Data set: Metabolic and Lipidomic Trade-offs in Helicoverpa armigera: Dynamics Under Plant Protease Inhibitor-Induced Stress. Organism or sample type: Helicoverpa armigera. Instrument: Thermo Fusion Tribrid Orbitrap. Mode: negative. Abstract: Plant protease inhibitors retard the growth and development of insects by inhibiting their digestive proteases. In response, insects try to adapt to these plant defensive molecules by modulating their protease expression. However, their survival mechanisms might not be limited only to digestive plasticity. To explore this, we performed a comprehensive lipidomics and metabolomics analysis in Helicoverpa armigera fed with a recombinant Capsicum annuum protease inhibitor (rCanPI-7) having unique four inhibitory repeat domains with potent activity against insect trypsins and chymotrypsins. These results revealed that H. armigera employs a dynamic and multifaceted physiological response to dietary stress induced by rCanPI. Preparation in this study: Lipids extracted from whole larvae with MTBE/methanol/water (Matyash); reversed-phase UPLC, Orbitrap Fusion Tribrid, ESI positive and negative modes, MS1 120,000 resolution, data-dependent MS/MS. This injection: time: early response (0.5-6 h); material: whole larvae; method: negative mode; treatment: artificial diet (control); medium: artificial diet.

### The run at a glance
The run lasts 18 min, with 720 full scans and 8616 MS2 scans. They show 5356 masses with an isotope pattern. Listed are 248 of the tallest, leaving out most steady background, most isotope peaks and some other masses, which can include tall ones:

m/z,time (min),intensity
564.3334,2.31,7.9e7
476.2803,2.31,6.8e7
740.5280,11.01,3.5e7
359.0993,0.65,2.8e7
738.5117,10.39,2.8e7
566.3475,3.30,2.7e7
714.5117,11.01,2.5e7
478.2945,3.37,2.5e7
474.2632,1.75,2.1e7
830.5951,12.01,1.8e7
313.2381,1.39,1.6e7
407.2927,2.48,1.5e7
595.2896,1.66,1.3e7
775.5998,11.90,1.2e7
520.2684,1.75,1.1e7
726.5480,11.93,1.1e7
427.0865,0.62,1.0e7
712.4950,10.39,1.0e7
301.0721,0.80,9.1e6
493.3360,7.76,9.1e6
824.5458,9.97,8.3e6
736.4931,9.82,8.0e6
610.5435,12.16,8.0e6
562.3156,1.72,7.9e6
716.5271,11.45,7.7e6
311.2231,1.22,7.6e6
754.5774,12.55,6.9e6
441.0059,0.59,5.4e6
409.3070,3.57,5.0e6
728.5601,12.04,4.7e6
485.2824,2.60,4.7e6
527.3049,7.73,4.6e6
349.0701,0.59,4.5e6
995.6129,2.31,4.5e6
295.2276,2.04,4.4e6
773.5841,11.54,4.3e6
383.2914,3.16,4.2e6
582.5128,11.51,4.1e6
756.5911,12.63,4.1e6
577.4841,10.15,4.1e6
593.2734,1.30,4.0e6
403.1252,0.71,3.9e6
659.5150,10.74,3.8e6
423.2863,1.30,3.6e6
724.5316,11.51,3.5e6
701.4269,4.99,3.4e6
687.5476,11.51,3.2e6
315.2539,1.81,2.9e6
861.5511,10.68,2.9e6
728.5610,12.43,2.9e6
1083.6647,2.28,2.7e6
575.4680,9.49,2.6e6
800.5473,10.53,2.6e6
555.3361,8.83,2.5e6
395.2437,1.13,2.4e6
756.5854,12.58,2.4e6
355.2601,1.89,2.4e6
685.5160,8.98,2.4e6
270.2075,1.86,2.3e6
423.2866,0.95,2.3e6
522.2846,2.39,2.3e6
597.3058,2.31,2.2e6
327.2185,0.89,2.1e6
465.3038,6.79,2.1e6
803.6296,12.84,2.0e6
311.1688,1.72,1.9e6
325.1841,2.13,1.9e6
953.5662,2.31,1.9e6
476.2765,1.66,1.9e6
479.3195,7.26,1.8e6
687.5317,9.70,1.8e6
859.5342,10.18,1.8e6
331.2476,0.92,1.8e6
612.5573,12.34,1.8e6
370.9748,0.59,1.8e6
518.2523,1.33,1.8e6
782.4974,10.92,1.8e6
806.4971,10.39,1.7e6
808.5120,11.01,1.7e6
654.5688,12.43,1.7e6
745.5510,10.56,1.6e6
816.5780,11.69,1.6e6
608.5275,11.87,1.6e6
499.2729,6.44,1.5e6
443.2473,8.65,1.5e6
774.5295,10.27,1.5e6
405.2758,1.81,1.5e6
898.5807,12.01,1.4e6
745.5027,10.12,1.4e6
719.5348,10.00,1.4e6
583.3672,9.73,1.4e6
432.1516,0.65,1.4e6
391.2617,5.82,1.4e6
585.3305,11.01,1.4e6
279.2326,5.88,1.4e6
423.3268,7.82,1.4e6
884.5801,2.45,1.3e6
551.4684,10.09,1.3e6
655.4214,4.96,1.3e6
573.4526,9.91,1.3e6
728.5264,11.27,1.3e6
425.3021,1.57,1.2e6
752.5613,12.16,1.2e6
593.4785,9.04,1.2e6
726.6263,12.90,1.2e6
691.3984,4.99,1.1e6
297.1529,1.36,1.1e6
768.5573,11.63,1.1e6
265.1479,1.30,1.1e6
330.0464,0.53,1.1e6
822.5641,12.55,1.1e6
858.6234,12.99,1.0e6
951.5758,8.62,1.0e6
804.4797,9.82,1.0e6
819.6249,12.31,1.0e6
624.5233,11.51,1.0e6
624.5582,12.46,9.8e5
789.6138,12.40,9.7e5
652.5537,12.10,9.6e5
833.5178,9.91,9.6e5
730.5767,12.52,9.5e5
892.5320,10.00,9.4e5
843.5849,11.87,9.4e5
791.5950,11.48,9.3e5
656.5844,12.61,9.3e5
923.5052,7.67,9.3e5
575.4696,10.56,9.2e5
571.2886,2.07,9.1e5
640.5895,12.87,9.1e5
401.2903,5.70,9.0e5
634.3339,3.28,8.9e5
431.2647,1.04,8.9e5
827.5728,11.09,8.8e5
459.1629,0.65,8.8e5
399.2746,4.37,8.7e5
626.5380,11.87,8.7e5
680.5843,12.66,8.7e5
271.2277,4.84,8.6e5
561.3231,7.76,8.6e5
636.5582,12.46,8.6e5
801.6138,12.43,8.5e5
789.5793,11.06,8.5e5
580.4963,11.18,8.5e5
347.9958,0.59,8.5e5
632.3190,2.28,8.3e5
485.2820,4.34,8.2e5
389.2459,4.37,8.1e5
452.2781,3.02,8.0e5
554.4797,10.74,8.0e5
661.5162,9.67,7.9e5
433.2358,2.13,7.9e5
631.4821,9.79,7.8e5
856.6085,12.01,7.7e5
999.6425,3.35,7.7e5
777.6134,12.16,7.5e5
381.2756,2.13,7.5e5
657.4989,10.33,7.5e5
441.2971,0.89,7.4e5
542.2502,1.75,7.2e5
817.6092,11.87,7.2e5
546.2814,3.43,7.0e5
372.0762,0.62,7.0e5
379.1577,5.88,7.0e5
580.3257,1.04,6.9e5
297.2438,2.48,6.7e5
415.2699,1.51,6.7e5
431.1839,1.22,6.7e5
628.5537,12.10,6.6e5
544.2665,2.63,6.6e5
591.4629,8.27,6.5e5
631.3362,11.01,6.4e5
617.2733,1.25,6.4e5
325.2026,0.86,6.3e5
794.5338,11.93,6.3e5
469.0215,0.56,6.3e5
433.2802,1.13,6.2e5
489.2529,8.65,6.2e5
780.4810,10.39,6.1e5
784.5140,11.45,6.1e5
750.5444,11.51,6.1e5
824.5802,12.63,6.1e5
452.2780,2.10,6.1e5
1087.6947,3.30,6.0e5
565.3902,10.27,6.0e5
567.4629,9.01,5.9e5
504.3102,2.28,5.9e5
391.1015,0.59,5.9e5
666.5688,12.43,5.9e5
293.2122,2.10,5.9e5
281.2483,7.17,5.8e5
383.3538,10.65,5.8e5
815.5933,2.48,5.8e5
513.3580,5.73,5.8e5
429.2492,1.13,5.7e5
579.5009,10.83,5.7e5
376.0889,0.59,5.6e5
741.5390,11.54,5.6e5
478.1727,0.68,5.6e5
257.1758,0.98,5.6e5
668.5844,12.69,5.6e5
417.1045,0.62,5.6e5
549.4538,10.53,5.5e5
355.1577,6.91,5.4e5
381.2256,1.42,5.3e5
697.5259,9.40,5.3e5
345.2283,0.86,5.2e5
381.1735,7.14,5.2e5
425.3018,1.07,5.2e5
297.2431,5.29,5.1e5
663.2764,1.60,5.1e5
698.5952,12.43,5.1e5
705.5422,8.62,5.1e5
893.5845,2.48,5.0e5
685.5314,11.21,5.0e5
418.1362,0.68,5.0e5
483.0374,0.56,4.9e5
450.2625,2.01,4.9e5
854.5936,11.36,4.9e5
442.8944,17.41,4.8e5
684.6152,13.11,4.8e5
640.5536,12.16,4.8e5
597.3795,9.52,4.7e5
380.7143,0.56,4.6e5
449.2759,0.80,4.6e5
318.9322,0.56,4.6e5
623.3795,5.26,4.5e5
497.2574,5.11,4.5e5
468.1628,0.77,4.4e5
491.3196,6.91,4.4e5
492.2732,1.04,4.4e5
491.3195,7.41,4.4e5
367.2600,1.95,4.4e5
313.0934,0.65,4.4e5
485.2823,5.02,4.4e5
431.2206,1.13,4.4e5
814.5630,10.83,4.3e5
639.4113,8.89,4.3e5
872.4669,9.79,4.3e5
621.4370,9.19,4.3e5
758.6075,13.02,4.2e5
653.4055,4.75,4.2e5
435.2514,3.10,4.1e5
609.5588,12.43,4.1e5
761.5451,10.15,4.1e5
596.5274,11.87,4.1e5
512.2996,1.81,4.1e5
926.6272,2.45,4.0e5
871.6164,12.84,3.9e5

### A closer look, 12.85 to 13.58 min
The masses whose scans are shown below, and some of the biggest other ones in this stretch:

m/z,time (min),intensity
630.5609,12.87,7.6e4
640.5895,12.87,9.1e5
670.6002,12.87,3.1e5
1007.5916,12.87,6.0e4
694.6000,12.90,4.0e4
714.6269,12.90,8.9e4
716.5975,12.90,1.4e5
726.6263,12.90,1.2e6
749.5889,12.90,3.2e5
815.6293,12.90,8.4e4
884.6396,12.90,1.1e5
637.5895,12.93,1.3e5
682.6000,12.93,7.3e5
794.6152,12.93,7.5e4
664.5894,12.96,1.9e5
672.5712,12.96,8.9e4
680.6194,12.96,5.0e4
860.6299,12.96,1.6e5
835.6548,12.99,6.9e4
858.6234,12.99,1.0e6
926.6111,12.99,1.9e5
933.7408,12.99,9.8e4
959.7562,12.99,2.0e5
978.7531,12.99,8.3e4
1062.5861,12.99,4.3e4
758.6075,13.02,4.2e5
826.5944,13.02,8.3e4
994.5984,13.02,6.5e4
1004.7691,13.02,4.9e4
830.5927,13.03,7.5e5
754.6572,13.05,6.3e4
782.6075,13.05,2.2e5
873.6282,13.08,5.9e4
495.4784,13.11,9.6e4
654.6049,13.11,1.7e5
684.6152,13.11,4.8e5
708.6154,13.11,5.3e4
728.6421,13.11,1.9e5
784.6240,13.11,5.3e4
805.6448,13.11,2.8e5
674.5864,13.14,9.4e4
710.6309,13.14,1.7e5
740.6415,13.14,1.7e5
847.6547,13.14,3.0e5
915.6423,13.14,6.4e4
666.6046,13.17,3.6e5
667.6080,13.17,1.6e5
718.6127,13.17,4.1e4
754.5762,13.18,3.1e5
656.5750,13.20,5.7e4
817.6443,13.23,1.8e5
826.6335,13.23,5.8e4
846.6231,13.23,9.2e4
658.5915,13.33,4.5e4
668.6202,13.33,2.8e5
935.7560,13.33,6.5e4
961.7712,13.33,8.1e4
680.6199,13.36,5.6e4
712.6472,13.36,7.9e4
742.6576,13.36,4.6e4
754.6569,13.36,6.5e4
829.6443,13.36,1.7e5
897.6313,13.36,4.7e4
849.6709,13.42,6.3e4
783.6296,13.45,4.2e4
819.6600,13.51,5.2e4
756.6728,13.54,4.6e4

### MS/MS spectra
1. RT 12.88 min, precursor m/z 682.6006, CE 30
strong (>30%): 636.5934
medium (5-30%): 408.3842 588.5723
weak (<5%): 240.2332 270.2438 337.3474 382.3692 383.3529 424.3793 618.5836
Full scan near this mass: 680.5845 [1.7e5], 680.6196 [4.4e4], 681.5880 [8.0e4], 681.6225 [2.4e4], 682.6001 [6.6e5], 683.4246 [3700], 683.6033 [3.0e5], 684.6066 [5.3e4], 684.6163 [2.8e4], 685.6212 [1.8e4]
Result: Composition C41H80NO6-; not identified further.
Peaks: 636.5934: C40H78NO4-; 618.5836: C40H76NO3-; 588.5723: C39H74NO2-; 408.3842: C26H50NO2-; 337.3474: C23H45O-

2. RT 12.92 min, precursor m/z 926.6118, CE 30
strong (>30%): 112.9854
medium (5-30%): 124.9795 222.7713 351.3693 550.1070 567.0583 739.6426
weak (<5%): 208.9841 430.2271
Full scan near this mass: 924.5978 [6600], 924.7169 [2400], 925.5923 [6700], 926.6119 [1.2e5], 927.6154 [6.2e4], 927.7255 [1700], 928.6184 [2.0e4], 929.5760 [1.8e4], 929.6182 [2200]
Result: Composition C48H90NNaO12P-; not identified further. Another ion of the same compound would help confirm this.
Peaks: 208.9841: C3H7NaO7P-; 112.9854: C2H2NaO4-

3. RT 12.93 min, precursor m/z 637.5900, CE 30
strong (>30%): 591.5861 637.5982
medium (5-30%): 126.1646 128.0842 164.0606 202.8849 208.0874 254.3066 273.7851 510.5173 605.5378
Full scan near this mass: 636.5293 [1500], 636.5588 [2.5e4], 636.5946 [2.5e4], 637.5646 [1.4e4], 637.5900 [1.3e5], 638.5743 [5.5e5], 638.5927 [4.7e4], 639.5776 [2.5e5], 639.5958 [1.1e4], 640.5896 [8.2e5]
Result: Precursor loses CH2O2 to 591.5861. Formula candidates: C39H77N2O4-, score 0.26; C44H77O2-, score 0.12. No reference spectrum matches.

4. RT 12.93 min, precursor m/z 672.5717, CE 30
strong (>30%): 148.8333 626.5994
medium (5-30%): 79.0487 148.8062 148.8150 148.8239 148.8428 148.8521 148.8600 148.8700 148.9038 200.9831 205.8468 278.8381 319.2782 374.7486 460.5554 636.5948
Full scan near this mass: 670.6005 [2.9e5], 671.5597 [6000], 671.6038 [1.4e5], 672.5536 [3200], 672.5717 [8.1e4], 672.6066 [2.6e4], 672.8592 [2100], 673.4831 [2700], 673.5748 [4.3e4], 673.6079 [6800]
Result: Reads as inorganic or metal-containing ion.

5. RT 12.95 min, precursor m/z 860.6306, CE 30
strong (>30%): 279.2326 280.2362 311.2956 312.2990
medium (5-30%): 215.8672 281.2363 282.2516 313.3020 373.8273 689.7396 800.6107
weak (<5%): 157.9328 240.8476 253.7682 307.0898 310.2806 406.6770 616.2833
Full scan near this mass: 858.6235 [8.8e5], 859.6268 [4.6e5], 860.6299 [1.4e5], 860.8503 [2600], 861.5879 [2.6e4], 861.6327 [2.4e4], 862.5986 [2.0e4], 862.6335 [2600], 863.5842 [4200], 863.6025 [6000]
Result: Composition C47H89NO10P-; not identified further. What was isolated is the M+2 isotope of that ion.

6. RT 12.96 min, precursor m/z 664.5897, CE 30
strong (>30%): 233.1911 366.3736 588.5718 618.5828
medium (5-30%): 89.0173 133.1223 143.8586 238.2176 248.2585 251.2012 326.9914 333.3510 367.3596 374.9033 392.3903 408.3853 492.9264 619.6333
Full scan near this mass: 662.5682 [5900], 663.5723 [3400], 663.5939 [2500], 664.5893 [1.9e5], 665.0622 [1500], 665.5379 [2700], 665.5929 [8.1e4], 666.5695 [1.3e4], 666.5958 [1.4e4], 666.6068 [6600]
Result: Composition C41H78NO5-; not identified further.
Peaks: 618.5828: C40H76NO3-; 588.5718: C39H74NO2-; 408.3853: C26H50NO2-; 392.3903: C26H50NO-; 367.3596: C24H47O2-; 366.3736: C24H48NO-; 333.3510: C24H45-; 251.2012: C16H27O2-; 238.2176: C15H28NO-; 233.1911: C16H25O-

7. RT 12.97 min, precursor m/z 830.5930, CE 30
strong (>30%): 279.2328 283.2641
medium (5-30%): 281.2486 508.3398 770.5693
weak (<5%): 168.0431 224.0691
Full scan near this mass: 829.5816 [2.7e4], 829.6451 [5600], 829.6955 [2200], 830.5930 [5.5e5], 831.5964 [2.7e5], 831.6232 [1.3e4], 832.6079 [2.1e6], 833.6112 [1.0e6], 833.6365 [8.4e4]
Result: Lipid: PC 36:2 (C44H84NO8P, [M+HCOO]-).
Peaks: 770.5693: C43H81NO8P-; 508.3398: C25H51NO7P-; 283.2641: C18H35O2-; 281.2486: C18H33O2-; 279.2328: C18H31O2-

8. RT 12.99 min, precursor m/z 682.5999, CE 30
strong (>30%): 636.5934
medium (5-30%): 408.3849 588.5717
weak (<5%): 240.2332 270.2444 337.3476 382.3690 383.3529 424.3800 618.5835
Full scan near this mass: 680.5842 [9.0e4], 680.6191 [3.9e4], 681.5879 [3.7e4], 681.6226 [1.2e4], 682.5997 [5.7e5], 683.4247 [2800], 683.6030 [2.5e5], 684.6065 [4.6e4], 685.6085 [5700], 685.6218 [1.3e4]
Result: Composition C41H80NO6-; not identified further.
Peaks: 636.5934: C40H78NO4-; 588.5717: C39H74NO2-; 408.3849: C26H50NO2-; 337.3476: C23H45O-; 240.2332: C15H30NO-

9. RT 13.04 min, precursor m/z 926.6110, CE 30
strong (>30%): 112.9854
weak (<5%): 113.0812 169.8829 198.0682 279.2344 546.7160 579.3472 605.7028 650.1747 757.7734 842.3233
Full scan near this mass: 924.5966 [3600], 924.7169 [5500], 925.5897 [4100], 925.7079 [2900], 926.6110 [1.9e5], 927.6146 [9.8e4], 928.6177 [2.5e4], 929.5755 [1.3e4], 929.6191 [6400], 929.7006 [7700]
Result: Composition C48H90NNaO12P-; not identified further. Another ion of the same compound would help confirm this.
Peaks: 279.2344: C18H31O2-; 112.9854: C2H2NaO4-

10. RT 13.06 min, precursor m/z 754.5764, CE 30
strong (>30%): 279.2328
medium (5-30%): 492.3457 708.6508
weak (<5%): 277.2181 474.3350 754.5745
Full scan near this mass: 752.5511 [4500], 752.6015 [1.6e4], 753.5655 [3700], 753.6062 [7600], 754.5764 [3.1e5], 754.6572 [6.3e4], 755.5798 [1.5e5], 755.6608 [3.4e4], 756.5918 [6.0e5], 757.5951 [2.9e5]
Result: [M-H]- of PE O-38:3, C43H82NO7P.
Peaks: 754.5745: precursor; 492.3457: C25H51NO6P-; 279.2328: C18H31O2-

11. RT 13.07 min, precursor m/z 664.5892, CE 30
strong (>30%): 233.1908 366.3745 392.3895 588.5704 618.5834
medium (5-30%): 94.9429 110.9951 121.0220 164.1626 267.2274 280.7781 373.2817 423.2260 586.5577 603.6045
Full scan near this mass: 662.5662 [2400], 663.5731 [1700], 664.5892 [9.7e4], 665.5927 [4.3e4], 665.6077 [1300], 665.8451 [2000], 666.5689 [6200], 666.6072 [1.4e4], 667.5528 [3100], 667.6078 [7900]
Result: Composition C41H78NO5-; not identified further.
Peaks: 618.5834: C40H76NO3-; 588.5704: C39H74NO2-; 586.5577: C39H72NO2-; 392.3895: C26H50NO-; 366.3745: C24H48NO-; 233.1908: C16H25O-; 110.9951: C4HNO3-•

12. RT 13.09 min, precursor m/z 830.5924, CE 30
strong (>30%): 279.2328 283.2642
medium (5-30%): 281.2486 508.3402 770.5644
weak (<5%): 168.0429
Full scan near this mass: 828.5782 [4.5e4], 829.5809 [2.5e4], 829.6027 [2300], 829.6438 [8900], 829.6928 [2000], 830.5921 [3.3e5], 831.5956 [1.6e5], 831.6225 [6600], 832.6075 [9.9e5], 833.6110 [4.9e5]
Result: phosphatidylcholine; PC 36:2; C44H84NO8P; [M+HCOO]-.
Peaks: 508.3402: C25H51NO7P-; 283.2642: C18H35O2-; 281.2486: C18H33O2-; 279.2328: C18H31O2-

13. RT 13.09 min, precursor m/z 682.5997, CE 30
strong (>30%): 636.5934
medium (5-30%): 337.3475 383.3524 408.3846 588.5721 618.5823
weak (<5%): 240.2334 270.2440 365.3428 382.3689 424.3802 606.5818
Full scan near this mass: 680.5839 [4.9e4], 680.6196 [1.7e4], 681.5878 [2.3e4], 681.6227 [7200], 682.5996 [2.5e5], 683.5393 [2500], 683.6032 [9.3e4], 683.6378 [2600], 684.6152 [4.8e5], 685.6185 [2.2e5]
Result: Composition C41H80NO6-; not identified further.
Peaks: 636.5934: C40H78NO4-; 618.5823: C40H76NO3-; 588.5721: C39H74NO2-; 424.3802: C26H50NO3-; 408.3846: C26H50NO2-; 383.3524: C24H47O3-; 337.3475: C23H45O-; 240.2334: C15H30NO-

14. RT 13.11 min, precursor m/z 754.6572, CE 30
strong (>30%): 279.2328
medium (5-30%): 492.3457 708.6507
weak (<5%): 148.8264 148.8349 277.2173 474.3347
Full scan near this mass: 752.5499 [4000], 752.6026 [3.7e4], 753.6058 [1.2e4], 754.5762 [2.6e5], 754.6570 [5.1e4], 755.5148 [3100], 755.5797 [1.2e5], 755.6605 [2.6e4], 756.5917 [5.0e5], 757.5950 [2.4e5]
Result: Composition C45H88NO7-; not identified further. Class: Sphingolipids.
Peaks: 708.6507: C44H86NO5-; 279.2328: C18H31O2-

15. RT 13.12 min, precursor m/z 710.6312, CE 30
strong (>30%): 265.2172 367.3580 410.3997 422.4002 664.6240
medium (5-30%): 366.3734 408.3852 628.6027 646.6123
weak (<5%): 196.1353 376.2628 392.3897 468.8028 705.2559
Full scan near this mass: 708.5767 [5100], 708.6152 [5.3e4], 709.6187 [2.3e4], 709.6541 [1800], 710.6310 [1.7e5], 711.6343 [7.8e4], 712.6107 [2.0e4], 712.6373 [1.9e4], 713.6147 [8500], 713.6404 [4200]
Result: Composition C43H84NO6-; not identified further. Class: Sphingolipids.
Peaks: 664.6240: C42H82NO4-; 646.6123: C42H80NO3-; 628.6027: C42H78NO2-; 422.4002: C27H52NO2-; 410.3997: C26H52NO2-; 408.3852: C26H50NO2-; 392.3897: C26H50NO-; 367.3580: C24H47O2-; 366.3734: C24H48NO-; 265.2172: C17H29O2-

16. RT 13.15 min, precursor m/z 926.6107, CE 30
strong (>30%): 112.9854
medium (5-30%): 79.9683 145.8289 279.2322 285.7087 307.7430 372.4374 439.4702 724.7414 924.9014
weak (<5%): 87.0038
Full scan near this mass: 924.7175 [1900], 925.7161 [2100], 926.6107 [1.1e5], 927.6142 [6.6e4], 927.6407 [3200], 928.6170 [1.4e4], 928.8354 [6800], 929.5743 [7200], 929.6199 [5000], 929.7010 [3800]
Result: Composition C48H90NNaO12P-; not identified further. Another ion of the same compound would help confirm this.
Peaks: 279.2322: C18H31O2-; 112.9854: C2H2NaO4-

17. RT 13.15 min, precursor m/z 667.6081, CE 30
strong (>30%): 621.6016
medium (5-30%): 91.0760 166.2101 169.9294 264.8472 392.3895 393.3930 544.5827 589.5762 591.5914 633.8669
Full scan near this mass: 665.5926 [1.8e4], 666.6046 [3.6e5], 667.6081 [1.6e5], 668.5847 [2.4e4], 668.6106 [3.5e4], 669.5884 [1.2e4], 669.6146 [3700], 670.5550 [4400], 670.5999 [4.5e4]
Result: Composition C41H80NO5-; not identified further. What was isolated is the M+1 isotope of that ion.

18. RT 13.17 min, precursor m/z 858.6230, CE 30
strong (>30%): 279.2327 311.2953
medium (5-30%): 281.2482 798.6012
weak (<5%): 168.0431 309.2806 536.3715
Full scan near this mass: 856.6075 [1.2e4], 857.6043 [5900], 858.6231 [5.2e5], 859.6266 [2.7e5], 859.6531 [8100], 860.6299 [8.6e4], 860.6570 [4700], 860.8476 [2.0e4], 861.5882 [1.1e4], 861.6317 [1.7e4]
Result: Level 3: PC 18:2_20:0 | C46H88NO8P | [M+HCOO]-.
Peaks: 798.6012: C45H85NO8P-; 536.3715: C27H55NO7P-; 311.2953: C20H39O2-; 281.2482: C18H33O2-; 279.2327: C18H31O2-

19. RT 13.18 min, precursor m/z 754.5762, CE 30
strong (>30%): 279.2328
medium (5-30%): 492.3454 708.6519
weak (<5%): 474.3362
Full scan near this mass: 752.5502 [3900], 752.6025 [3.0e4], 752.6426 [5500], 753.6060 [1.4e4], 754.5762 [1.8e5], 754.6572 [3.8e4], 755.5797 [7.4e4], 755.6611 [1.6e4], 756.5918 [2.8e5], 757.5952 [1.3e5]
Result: [M-H]- of PE O-38:3, C43H82NO7P.
Peaks: 492.3454: C25H51NO6P-; 279.2328: C18H31O2-

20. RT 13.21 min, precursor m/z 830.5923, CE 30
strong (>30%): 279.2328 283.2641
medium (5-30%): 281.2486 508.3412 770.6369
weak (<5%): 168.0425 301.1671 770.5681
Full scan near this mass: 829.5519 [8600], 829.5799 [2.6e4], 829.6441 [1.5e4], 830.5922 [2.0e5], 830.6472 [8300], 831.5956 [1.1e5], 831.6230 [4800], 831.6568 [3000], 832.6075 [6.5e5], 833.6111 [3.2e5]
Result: Lipid: PC 36:2 (C44H84NO8P, [M+HCOO]-).
Peaks: 770.5681: C43H81NO8P-; 508.3412: C25H51NO7P-; 283.2641: C18H35O2-; 281.2486: C18H33O2-; 279.2328: C18H31O2-; 168.0425: C4H11NO4P-

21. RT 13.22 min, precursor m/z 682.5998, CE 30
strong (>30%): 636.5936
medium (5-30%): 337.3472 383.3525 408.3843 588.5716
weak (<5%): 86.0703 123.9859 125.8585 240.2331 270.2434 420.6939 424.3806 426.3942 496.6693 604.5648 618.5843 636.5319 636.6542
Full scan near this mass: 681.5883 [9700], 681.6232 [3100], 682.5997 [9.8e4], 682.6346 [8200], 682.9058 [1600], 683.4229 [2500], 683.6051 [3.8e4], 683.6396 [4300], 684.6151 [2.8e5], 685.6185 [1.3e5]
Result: Composition C41H80NO6-; not identified further.
Peaks: 636.5936: C40H78NO4-; 618.5843: C40H76NO3-; 588.5716: C39H74NO2-; 424.3806: C26H50NO3-; 408.3843: C26H50NO2-; 383.3525: C24H47O3-; 337.3472: C23H45O-; 240.2331: C15H30NO-

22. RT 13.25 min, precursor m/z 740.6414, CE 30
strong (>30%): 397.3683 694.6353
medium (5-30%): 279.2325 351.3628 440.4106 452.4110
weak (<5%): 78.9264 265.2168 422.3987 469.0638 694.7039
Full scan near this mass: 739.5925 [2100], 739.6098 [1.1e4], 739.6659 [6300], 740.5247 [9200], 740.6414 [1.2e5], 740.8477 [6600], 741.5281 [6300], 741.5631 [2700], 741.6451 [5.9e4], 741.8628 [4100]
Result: Composition C44H86NO7-; not identified further. Class: Sphingolipids.
Peaks: 694.6353: C43H84NO5-; 452.4110: C28H54NO3-; 440.4106: C27H54NO3-; 397.3683: C25H49O3-; 351.3628: C24H47O-; 279.2325: C18H31O2-

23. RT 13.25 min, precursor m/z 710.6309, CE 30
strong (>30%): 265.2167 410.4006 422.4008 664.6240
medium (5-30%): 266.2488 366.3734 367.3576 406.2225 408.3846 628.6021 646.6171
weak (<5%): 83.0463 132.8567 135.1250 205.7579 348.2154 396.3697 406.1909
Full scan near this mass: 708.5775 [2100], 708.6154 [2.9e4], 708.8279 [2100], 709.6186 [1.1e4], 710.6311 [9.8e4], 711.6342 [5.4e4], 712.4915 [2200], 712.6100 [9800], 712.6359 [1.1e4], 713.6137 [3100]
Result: Composition C43H84NO6-; not identified further. Class: Sphingolipids.
Peaks: 664.6240: C42H82NO4-; 646.6171: C42H80NO3-; 628.6021: C42H78NO2-; 422.4008: C27H52NO2-; 410.4006: C26H52NO2-; 408.3846: C26H50NO2-; 367.3576: C24H47O2-; 366.3734: C24H48NO-; 266.2488: C17H32NO-; 265.2167: C17H29O2-

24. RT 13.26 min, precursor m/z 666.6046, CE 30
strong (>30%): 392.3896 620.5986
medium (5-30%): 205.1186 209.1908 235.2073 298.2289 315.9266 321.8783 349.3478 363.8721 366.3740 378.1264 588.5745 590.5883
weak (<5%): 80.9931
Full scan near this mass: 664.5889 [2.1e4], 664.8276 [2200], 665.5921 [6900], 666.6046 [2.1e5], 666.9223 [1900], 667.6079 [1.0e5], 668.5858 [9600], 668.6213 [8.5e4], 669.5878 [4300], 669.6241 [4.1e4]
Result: Composition C41H80NO5-; not identified further. Class: Sphingolipids.
Peaks: 620.5986: C40H78NO3-; 590.5883: C39H76NO2-; 588.5745: C39H74NO2-; 392.3896: C26H50NO-; 366.3740: C24H48NO-; 349.3478: C24H45O-; 235.2073: C16H27O-; 209.1908: C14H25O-

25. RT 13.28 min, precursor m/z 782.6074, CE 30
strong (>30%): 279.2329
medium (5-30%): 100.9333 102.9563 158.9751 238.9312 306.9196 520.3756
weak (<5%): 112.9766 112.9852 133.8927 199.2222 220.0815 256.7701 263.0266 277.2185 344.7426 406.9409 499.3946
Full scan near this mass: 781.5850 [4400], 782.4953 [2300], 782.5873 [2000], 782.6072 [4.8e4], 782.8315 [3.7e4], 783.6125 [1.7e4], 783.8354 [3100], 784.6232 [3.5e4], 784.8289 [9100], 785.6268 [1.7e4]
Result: C45H85NO7P-; most likely C45H86NO7P as [M-H]-. No structure assigned. Class: Glycerophospholipids.
Peaks: 520.3756: C27H55NO6P-; 499.3946: C29H56O4P-; 279.2329: C18H31O2-

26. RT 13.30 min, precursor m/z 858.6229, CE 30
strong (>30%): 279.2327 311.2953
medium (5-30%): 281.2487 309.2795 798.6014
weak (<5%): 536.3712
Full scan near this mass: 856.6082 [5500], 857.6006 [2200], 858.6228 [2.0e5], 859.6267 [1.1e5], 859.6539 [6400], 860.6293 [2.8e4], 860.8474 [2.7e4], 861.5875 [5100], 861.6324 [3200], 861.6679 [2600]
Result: Level 3: PC 18:2_20:0 | C46H88NO8P | [M+HCOO]-.
Peaks: 798.6014: C45H85NO8P-; 536.3712: C27H55NO7P-; 311.2953: C20H39O2-; 309.2795: C20H37O2-; 281.2487: C18H33O2-; 279.2327: C18H31O2-

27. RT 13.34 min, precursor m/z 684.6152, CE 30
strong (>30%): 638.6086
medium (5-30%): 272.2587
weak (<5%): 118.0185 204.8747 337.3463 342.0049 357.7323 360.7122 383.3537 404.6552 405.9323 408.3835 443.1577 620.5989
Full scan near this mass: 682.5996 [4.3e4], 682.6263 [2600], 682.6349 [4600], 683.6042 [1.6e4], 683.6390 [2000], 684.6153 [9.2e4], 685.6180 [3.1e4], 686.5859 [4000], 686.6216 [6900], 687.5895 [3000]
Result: Composition C41H82NO6-; not identified further. Class: Sphingolipids.
Peaks: 638.6086: C40H80NO4-; 408.3835: C26H50NO2-; 272.2587: C16H34NO2-

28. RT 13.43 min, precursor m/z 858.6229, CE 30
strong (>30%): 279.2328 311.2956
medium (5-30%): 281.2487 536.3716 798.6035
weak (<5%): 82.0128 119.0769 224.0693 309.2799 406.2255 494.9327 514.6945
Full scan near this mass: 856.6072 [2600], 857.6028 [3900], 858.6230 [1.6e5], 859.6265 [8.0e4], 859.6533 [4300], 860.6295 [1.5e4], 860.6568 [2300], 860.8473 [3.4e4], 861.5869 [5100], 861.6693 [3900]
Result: Fragments are those of a phosphatidylcholine. Mass fits PC 18:2_20:0, C46H88NO8P, as [M+HCOO]-.
Peaks: 798.6035: C45H85NO8P-; 536.3716: C27H55NO7P-; 311.2956: C20H39O2-; 309.2799: C20H37O2-; 281.2487: C18H33O2-; 279.2328: C18H31O2-

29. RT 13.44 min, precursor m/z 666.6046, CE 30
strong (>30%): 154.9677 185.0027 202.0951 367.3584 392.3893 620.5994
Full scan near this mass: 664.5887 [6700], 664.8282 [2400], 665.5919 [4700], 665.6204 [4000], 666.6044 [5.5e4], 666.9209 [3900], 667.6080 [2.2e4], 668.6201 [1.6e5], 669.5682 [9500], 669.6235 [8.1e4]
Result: Composition C41H80NO5-; not identified further. Class: Sphingolipids.
Peaks: 620.5994: C40H78NO3-; 392.3893: C26H50NO-; 367.3584: C24H47O2-

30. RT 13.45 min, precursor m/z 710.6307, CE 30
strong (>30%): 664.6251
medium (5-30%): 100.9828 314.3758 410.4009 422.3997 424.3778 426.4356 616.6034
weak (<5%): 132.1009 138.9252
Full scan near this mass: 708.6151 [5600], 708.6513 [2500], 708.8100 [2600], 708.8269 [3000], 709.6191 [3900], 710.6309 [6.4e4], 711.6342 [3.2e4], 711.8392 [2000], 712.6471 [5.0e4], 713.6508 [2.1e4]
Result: Composition C43H84NO6-; not identified further. Class: Sphingolipids.
Peaks: 664.6251: C42H82NO4-; 616.6034: C41H78NO2-; 424.3778: C26H50NO3-; 422.3997: C27H52NO2-; 410.4009: C26H52NO2-

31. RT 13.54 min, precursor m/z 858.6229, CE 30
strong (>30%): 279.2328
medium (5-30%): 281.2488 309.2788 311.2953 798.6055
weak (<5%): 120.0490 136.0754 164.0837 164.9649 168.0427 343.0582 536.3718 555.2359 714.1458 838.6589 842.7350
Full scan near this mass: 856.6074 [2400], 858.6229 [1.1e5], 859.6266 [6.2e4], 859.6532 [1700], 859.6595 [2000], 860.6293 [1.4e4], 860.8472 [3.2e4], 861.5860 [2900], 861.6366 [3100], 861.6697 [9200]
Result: Lipid: PC 18:2_20:0 (C46H88NO8P, [M+HCOO]-).
Peaks: 311.2953: C20H39O2-; 309.2788: C20H37O2-; 281.2488: C18H33O2-; 279.2328: C18H31O2-; 168.0427: C4H11NO4P-

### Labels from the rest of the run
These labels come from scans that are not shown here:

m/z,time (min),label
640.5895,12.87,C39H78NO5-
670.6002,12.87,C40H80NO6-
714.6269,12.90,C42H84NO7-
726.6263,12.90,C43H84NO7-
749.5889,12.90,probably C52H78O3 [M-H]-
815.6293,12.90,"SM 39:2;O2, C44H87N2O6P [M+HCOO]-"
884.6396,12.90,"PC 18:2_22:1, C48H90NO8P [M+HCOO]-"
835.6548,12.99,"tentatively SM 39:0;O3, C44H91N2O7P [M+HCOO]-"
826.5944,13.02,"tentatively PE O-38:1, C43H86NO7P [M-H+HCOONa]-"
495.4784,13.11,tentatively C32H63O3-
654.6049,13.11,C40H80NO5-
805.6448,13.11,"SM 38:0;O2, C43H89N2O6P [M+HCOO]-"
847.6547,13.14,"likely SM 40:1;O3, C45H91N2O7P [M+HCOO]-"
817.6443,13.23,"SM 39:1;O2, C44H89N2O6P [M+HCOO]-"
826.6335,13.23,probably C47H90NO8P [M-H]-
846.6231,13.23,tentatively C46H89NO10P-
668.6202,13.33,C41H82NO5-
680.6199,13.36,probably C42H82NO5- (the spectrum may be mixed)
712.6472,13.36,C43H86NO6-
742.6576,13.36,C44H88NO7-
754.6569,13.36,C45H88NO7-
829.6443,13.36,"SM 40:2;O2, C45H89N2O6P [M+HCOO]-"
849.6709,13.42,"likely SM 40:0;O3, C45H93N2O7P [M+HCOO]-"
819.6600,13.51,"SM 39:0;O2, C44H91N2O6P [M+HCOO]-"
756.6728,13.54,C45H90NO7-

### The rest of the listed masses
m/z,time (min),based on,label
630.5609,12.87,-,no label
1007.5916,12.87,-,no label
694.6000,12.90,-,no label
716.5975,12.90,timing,probably [M+Cl]- of the molecule that gives 726.6263 (C42H83NO5)
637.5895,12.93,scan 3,no label
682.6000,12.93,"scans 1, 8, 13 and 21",C41H80NO6-
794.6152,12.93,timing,probably [M+HCOO+HCOONa]- of the molecule that gives 726.6263 (C42H83NO5)
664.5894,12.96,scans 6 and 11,C41H78NO5-
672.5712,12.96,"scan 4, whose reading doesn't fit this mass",no label
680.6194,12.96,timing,probably [M-H]- of the molecule that gives 726.6263 (C42H83NO5)
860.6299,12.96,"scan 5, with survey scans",probably an isotope peak of 858.6234
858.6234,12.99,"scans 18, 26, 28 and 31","PC 18:2_20:0, C46H88NO8P [M+HCOO]-"
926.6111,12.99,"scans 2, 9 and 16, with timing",probably [M+HCOO+HCOONa]- of the molecule that gives 858.6234 (PC 18:2_20:0)
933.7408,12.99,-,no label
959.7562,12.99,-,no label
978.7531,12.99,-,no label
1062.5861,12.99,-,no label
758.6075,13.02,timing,probably [M-H]- of the molecule that gives 826.5944 (tentatively PE O-38:1)
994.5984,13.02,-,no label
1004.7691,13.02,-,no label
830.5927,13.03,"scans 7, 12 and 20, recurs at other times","PC 36:2, C44H84NO8P [M+HCOO]- (perhaps background, or a peak's tail)"
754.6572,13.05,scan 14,C45H88NO7-
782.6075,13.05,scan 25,probably C45H86NO7P [M-H]-
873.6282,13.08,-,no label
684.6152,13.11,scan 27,C41H82NO6-
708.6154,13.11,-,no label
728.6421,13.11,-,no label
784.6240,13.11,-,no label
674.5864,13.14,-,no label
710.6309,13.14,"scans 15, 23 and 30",C43H84NO6-
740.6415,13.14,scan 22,C44H86NO7-
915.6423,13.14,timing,probably [M+HCOO+HCOONa]- of the molecule that gives 847.6547 (likely SM 40:1;O3)
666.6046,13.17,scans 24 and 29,C41H80NO5-
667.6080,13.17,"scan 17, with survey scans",probably an isotope peak of 666.6046
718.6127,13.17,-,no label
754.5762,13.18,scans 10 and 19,"PE O-38:3, C43H82NO7P [M-H]-"
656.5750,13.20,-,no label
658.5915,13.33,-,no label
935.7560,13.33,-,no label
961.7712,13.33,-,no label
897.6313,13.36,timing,probably [M+HCOO+HCOONa]- of the molecule that gives 829.6443 (SM 40:2;O2)
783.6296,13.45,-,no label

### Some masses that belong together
- At 12.90 min, 4 masses probably come from one molecule, C42H83NO5: 726.6263 [M+HCOO]-, 680.6194 [M-H]-, 716.5975 [M+Cl]- and 794.6152 [M+HCOO+HCOONa]-.
- At 12.99 min, 2 masses probably come from one molecule, PC 18:2_20:0 (C46H88NO8P): 858.6234 [M+HCOO]- and 926.6111 [M+HCOO+HCOONa]-.
- At 13.02 min, 2 masses probably come from one molecule, tentatively PE O-38:1 (C43H86NO7P): 826.5944 [M-H+HCOONa]- and 758.6075 [M-H]-.
- At 13.14 min, 2 masses probably come from one molecule, likely SM 40:1;O3 (C45H91N2O7P): 847.6547 [M+HCOO]- and 915.6423 [M+HCOO+HCOONa]-.
- At 13.36 min, 2 masses probably come from one molecule, SM 40:2;O2 (C45H89N2O6P): 829.6443 [M+HCOO]- and 897.6313 [M+HCOO+HCOONa]-.